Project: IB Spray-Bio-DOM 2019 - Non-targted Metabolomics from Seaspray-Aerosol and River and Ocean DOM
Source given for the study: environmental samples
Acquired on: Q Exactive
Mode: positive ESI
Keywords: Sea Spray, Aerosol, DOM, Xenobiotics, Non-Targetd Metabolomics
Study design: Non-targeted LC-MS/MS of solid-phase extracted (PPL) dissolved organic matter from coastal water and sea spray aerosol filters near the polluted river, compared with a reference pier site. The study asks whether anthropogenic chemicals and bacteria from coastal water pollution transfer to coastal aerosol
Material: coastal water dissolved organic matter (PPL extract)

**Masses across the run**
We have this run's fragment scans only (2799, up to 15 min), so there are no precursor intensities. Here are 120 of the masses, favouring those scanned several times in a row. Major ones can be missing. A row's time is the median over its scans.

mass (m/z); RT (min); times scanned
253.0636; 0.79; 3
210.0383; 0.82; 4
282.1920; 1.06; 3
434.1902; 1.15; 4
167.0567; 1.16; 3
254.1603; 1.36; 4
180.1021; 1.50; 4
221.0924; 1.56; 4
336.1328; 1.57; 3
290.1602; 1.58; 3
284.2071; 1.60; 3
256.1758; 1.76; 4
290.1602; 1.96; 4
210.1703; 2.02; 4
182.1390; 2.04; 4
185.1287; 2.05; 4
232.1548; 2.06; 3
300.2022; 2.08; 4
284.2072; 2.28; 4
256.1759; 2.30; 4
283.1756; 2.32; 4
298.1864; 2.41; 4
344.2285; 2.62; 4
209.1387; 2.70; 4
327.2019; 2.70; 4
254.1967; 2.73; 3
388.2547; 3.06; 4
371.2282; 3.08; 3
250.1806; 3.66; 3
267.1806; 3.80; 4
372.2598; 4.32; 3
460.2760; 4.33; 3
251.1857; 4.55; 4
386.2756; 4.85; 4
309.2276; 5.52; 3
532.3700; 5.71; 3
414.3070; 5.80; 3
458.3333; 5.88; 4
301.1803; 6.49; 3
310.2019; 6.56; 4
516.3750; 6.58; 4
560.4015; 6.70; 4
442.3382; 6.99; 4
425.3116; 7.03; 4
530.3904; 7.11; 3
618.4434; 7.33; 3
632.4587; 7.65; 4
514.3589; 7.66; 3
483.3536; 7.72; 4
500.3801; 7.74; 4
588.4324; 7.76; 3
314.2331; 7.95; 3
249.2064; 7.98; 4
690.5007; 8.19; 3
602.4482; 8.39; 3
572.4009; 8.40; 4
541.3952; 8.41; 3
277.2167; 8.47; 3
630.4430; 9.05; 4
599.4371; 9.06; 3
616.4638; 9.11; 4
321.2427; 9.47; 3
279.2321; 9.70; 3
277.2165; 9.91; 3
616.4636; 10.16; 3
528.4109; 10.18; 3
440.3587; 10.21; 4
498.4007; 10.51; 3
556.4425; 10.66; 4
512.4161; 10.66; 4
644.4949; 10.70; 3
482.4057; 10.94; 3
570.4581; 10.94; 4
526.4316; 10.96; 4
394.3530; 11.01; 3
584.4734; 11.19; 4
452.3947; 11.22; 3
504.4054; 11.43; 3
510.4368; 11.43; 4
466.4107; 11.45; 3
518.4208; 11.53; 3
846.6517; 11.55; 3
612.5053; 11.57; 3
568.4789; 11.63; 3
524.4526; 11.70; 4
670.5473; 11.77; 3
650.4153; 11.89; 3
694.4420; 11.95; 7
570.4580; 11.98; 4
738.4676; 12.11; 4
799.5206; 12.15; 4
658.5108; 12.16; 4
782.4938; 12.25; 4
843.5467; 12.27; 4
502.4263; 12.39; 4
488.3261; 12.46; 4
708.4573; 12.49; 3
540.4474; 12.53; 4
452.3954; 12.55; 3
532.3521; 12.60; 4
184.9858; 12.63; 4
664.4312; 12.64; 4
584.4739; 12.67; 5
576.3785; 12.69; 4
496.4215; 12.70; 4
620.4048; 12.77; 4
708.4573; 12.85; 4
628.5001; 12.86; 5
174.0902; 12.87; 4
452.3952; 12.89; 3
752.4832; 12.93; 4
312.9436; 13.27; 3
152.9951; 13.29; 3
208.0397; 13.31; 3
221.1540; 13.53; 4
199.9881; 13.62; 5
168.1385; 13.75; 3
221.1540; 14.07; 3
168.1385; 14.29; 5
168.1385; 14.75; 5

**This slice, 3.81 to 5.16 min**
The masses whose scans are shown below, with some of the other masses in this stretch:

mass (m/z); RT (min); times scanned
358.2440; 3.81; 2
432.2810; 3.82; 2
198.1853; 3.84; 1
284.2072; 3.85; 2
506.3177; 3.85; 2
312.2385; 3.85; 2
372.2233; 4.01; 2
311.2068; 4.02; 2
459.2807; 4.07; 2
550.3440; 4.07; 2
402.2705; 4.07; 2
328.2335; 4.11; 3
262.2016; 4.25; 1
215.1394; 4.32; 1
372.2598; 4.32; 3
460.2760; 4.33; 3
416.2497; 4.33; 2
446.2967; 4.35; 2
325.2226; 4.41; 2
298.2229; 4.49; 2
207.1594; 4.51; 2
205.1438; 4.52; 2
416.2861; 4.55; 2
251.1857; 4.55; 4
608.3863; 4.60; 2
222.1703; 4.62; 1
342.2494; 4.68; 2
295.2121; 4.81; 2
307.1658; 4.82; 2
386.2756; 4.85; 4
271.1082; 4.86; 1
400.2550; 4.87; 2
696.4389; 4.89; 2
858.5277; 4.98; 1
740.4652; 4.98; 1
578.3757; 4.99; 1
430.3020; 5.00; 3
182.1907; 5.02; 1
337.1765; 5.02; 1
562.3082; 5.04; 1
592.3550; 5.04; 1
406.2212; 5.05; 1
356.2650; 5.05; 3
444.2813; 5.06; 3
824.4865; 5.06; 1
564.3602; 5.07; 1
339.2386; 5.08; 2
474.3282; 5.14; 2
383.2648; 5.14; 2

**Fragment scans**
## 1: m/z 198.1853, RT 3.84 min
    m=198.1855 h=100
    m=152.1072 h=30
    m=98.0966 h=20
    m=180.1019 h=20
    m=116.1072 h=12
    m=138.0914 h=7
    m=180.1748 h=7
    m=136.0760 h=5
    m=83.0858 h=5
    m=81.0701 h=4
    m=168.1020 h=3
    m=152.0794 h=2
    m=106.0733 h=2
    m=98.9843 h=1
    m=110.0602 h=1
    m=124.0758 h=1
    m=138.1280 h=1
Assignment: Losses from the precursor: H2O to 180.1748. Peaks explained: 180.1748 C12H22N+, 116.1072 C6H14NO+, 98.0966 C6H12N+. Likely formula C12H23NO ([M+H]+, ion C12H24NO+).

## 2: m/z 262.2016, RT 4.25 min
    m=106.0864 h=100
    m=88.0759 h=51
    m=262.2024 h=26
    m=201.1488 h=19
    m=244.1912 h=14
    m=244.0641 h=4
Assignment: Peaks explained: 106.0864 C4H12NO2+, 88.0759 C4H10NO+. Level 3: related to the [M+H]+ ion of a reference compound, O=C(CCCCCCCCCO)N(CCO)CCO, with -CH2 (-14.0157 Da). Formula C13H27NO4, [M+H]+. Most simply one CH2 fewer (demethylated form or lower homolog), position undetermined. The scaffold is a hypothesis.

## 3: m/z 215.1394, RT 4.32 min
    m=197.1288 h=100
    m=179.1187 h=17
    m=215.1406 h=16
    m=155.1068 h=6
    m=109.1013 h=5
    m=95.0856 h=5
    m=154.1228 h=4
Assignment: Neutral formula C10H18N2O3 ([M+H]+); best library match Dethiobiotin, SMILES C(CCCC(=O)O)CC1NC(=O)NC1C. Belongs to Lipids and lipid-like molecules > Fatty Acyls.

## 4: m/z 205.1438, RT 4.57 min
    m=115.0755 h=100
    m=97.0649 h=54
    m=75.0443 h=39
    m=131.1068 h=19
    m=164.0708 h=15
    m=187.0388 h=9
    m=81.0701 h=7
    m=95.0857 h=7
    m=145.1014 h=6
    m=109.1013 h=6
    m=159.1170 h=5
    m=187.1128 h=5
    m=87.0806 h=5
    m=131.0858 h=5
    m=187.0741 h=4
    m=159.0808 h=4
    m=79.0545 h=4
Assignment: Likely formula C10H20O4 ([M+H]+, ion C10H21O4+).

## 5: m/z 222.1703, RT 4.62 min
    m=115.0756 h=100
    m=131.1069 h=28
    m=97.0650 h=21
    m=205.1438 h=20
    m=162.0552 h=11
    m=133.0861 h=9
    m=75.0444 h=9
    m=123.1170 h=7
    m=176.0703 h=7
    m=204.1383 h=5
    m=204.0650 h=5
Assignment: Assigned ions: 131.1069 C7H15O2+, 115.0756 C6H11O2+. Likely formula C10H20O4 ([M+NH4]+, ion C10H24NO4+).

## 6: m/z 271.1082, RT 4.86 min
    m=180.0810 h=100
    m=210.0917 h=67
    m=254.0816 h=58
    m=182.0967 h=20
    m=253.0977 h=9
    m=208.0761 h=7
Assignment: Likely formula C15H14N2O3 ([M+H]+, ion C15H15N2O3+). Likely class: Benzazepines.
Structure candidates for C15H14N2O3 [M+H]+, most likely first: 10,11-Dihydro-10,11-dihydroxycarbamazepine, NC(=O)N1c2ccccc2C(O)C(O)c2ccccc21 0.15; none of these 0.85

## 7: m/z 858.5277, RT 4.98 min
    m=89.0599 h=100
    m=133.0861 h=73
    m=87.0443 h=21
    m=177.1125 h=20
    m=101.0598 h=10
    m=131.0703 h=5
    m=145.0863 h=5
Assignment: Tentative composition C37H80NO20+.

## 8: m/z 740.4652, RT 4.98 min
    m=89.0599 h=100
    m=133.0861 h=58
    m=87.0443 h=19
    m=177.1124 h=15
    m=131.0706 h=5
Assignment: Assigned ions: 89.0599 C4H9O2+, 87.0443 C4H7O2+. Likely HO-PEG16-OH, OCCOCCOCCOCCOCCOCCOCCOCCOCCOCCOCCOCCOCCOCCOCCOCCO (C32H66O17, [M+NH4]+). Likely class: Organooxygen compounds.
Structure candidates for C32H66O17 [M+NH4]+, most likely first: HO-PEG16-OH, OCCOCCOCCOCCOCCOCCOCCOCCOCCOCCOCCOCCOCCOCCOCCOCCO 0.84; none of these 0.16

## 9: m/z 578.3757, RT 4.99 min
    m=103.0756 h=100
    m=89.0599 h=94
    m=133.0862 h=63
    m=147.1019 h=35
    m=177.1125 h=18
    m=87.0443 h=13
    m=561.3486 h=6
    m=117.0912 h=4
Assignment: Fragments: 177.1125 C8H17O4+, 147.1019 C7H15O3+, 103.0756 C5H11O2+, 89.0599 C4H9O2+. Likely COCCOCCOCCOCCOCCOCCOCCOCCOCCOCCOCCOCCO (C25H52O13, [M+NH4]+). Likely class: Organooxygen compounds.
Structure candidates for C25H52O13 [M+NH4]+, most likely first: COCCOCCOCCOCCOCCOCCOCCOCCOCCOCCOCCOCCO 0.70; none of these 0.30

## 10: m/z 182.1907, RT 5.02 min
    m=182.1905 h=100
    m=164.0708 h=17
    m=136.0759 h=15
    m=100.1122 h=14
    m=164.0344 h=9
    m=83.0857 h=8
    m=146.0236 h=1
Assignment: The ion is C12H24N+. This scan alone may not settle the call.

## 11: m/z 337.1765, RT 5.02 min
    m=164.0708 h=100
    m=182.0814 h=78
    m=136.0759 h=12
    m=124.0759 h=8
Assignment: Likely formula C17H24N2O5 ([M+H]+, ion C17H25N2O5+). This scan alone may not settle the call.

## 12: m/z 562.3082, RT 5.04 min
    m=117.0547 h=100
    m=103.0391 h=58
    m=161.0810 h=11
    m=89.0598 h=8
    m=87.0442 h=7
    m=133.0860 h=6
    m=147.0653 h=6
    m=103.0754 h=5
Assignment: Assigned product ions: 161.0810 C7H13O4+, 117.0547 C5H9O3+, 103.0391 C4H7O3+, 89.0598 C4H9O2+. [M+NH4]+ of C23H44O14; best candidate, uncertain: COC(=O)COCCOCCOCCOCCOCCOCCOCCOCCOCCOCC(=O)O. Likely class: Carboxylic acids and derivatives.
Structure candidates for C23H44O14 [M+NH4]+, most likely first: COC(=O)COCCOCCOCCOCCOCCOCCOCCOCCOCCOCC(=O)O 0.63; none of these 0.37

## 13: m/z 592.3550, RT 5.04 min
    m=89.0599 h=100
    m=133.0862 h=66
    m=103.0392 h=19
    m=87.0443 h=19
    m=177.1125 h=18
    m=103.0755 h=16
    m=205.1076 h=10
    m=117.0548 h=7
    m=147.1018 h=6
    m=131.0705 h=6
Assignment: Assigned ions: 205.1076 C9H17O5+, 177.1125 C8H17O4+, 103.0755 C5H11O2+, 103.0392 C4H7O3+, 89.0599 C4H9O2+, 87.0443 C4H7O2+. Likely formula C25H50O14 ([M+NH4]+, ion C25H54NO14+). Likely class: Carboxylic acids and derivatives.
Structure candidates for C25H50O14 [M+NH4]+, most likely first: O=C(O)CCOCCOCCOCCOCCOCCOCCOCCOCCOCCOCCOCCO 0.13; O=COCCOCCOCCOCCOCCOCCOCCOCCOCCOCCOCCOCCO (in silico) 0.12; COC(=O)COCCOCCOCCOCCOCCOCCOCCOCCOCCOCCOCCO 0.09; none of these 0.66

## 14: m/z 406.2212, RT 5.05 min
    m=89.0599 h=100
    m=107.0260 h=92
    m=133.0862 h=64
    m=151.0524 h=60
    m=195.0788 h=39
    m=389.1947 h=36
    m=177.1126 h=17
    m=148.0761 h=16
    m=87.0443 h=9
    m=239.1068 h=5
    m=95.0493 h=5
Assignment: Losses from the precursor: NH3 to 389.1947. [M+NH4]+ of C16H33ClO8; best candidate, uncertain: OCCOCCOCCOCCOCCOCCOCCOCCCl. Likely class: Organooxygen compounds.
Structure candidates for C16H33ClO8 [M+NH4]+, most likely first: OCCOCCOCCOCCOCCOCCOCCOCCCl 0.66; none of these 0.34

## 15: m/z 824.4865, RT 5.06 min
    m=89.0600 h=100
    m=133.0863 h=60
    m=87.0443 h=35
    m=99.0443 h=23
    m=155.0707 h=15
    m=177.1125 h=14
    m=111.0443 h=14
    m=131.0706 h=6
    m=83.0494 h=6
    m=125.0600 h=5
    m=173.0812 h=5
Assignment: Tentative composition C36H74NO19+.
Structure candidates for C36H70O19 [M+NH4]+, most likely first: OCCOCCOCCOCCOCCOCCOCCOCCOC1COC2C(OCCOCCOCCOCCOCCOCCOCCO)COC12 (in silico) 0.09; OCCOCCOCCOCCOCCOCCOCCOCCOCCOC1COC2C(OCCOCCOCCOCCOCCOCCO)COC12 (in silico) 0.03; none of these 0.88

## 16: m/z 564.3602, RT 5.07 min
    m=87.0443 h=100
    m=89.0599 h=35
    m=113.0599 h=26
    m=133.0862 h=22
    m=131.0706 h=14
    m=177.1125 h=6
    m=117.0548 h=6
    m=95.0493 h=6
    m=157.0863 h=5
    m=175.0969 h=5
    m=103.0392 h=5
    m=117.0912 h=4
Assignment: Peaks explained: 131.0706 C6H11O3+, 113.0599 C6H9O2+, 89.0599 C4H9O2+, 87.0443 C4H7O2+. Likely dodecaethylene glycol, OCCOCCOCCOCCOCCOCCOCCOCCOCCOCCOCCOCCO (C24H50O13, [M+NH4]+). Likely class: Organooxygen compounds.
Structure candidates for C24H50O13 [M+NH4]+, most likely first: dodecaethylene glycol, OCCOCCOCCOCCOCCOCCOCCOCCOCCOCCOCCOCCO 0.86; none of these 0.14

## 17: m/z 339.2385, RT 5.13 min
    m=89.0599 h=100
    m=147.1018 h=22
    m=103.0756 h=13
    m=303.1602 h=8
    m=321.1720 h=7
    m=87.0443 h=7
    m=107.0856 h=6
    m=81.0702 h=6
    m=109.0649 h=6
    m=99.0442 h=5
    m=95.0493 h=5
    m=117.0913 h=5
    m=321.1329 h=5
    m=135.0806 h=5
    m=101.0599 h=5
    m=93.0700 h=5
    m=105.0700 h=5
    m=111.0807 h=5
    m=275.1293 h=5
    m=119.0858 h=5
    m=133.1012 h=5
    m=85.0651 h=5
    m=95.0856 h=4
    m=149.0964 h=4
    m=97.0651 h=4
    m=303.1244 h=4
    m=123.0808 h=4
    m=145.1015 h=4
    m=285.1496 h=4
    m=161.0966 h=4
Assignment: Likely formula C16H34O7 ([M+H]+, ion C16H35O7+). Likely class: Organooxygen compounds. This scan alone may not settle the call.

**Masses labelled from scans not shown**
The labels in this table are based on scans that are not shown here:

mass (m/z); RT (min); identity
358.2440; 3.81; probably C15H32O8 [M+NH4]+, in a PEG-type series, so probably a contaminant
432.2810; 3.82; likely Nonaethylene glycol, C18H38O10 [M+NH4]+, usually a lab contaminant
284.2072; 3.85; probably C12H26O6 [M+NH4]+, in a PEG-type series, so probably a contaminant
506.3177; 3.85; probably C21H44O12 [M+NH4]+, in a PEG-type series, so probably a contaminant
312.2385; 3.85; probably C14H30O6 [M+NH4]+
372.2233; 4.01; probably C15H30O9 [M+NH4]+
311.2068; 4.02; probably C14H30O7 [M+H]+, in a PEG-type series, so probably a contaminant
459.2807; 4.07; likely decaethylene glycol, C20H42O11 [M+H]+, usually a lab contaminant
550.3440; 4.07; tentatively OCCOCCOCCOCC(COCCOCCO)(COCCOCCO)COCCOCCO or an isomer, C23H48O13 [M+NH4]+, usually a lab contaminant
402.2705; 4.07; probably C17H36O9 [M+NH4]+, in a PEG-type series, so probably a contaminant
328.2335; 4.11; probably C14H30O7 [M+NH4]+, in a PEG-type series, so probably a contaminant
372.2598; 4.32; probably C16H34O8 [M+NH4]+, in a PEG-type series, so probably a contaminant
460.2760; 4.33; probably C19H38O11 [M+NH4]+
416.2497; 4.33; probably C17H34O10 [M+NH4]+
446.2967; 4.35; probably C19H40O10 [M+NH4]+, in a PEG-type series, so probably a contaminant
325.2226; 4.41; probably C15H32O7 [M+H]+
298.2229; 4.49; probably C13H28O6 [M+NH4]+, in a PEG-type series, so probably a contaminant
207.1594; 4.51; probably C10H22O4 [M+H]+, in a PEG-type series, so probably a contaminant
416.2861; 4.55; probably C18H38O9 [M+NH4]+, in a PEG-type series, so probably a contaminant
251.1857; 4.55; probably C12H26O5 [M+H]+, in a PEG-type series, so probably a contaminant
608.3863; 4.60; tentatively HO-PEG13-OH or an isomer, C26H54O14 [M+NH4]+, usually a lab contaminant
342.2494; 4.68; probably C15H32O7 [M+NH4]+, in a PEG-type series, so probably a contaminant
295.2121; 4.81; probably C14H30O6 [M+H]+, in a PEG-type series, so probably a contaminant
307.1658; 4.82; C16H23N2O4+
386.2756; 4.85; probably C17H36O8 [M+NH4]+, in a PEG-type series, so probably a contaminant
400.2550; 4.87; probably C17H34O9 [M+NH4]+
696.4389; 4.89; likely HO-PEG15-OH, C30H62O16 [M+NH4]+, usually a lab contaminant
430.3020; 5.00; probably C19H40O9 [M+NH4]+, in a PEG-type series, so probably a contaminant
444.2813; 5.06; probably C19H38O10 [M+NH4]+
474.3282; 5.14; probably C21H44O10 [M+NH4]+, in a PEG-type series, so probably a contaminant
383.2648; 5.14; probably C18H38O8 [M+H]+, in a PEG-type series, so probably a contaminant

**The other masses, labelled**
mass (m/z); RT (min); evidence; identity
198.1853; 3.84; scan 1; probably C12H23NO [M+H]+
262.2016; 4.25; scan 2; probably C13H27NO4 [M+H]+
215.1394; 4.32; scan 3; putatively Dethiobiotin, C10H18N2O3 [M+H]+
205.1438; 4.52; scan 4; probably C10H20O4 [M+H]+
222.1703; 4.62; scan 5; probably C10H20O4 [M+NH4]+
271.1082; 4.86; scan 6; probably C15H14N2O3 [M+H]+
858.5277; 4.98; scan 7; tentatively C37H80NO20+, in a PEG-type series, so probably a contaminant
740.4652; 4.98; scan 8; likely HO-PEG16-OH, C32H66O17 [M+NH4]+, usually a lab contaminant
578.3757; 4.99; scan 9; likely COCCOCCOCCOCCOCCOCCOCCOCCOCCOCCOCCOCCO, C25H52O13 [M+NH4]+, usually a lab contaminant
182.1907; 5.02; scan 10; probably C12H24N+
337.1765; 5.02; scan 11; probably C17H24N2O5 [M+H]+
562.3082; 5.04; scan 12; tentatively COC(=O)COCCOCCOCCOCCOCCOCCOCCOCCOCCOCC(=O)O, C23H44O14 [M+NH4]+, usually a lab contaminant
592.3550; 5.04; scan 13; probably C25H50O14 [M+NH4]+
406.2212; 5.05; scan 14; tentatively OCCOCCOCCOCCOCCOCCOCCOCCCl, C16H33ClO8 [M+NH4]+, usually a lab contaminant
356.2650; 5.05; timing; probably [M+NH4]+ of the molecule that gives 339.2386 (C16H34O7), in a PEG-type series, so probably a contaminant
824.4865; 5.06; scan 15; tentatively C36H74NO19+, in a PEG-type series, so probably a contaminant
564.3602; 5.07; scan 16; likely dodecaethylene glycol, C24H50O13 [M+NH4]+, usually a lab contaminant
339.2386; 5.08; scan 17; probably C16H34O7 [M+H]+, in a PEG-type series, so probably a contaminant

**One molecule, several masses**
- At 5.08 min, 2 masses probably come from one molecule, C16H34O7, in a PEG-type series, so probably a contaminant: 339.2386 [M+H]+ and 356.2650 [M+NH4]+.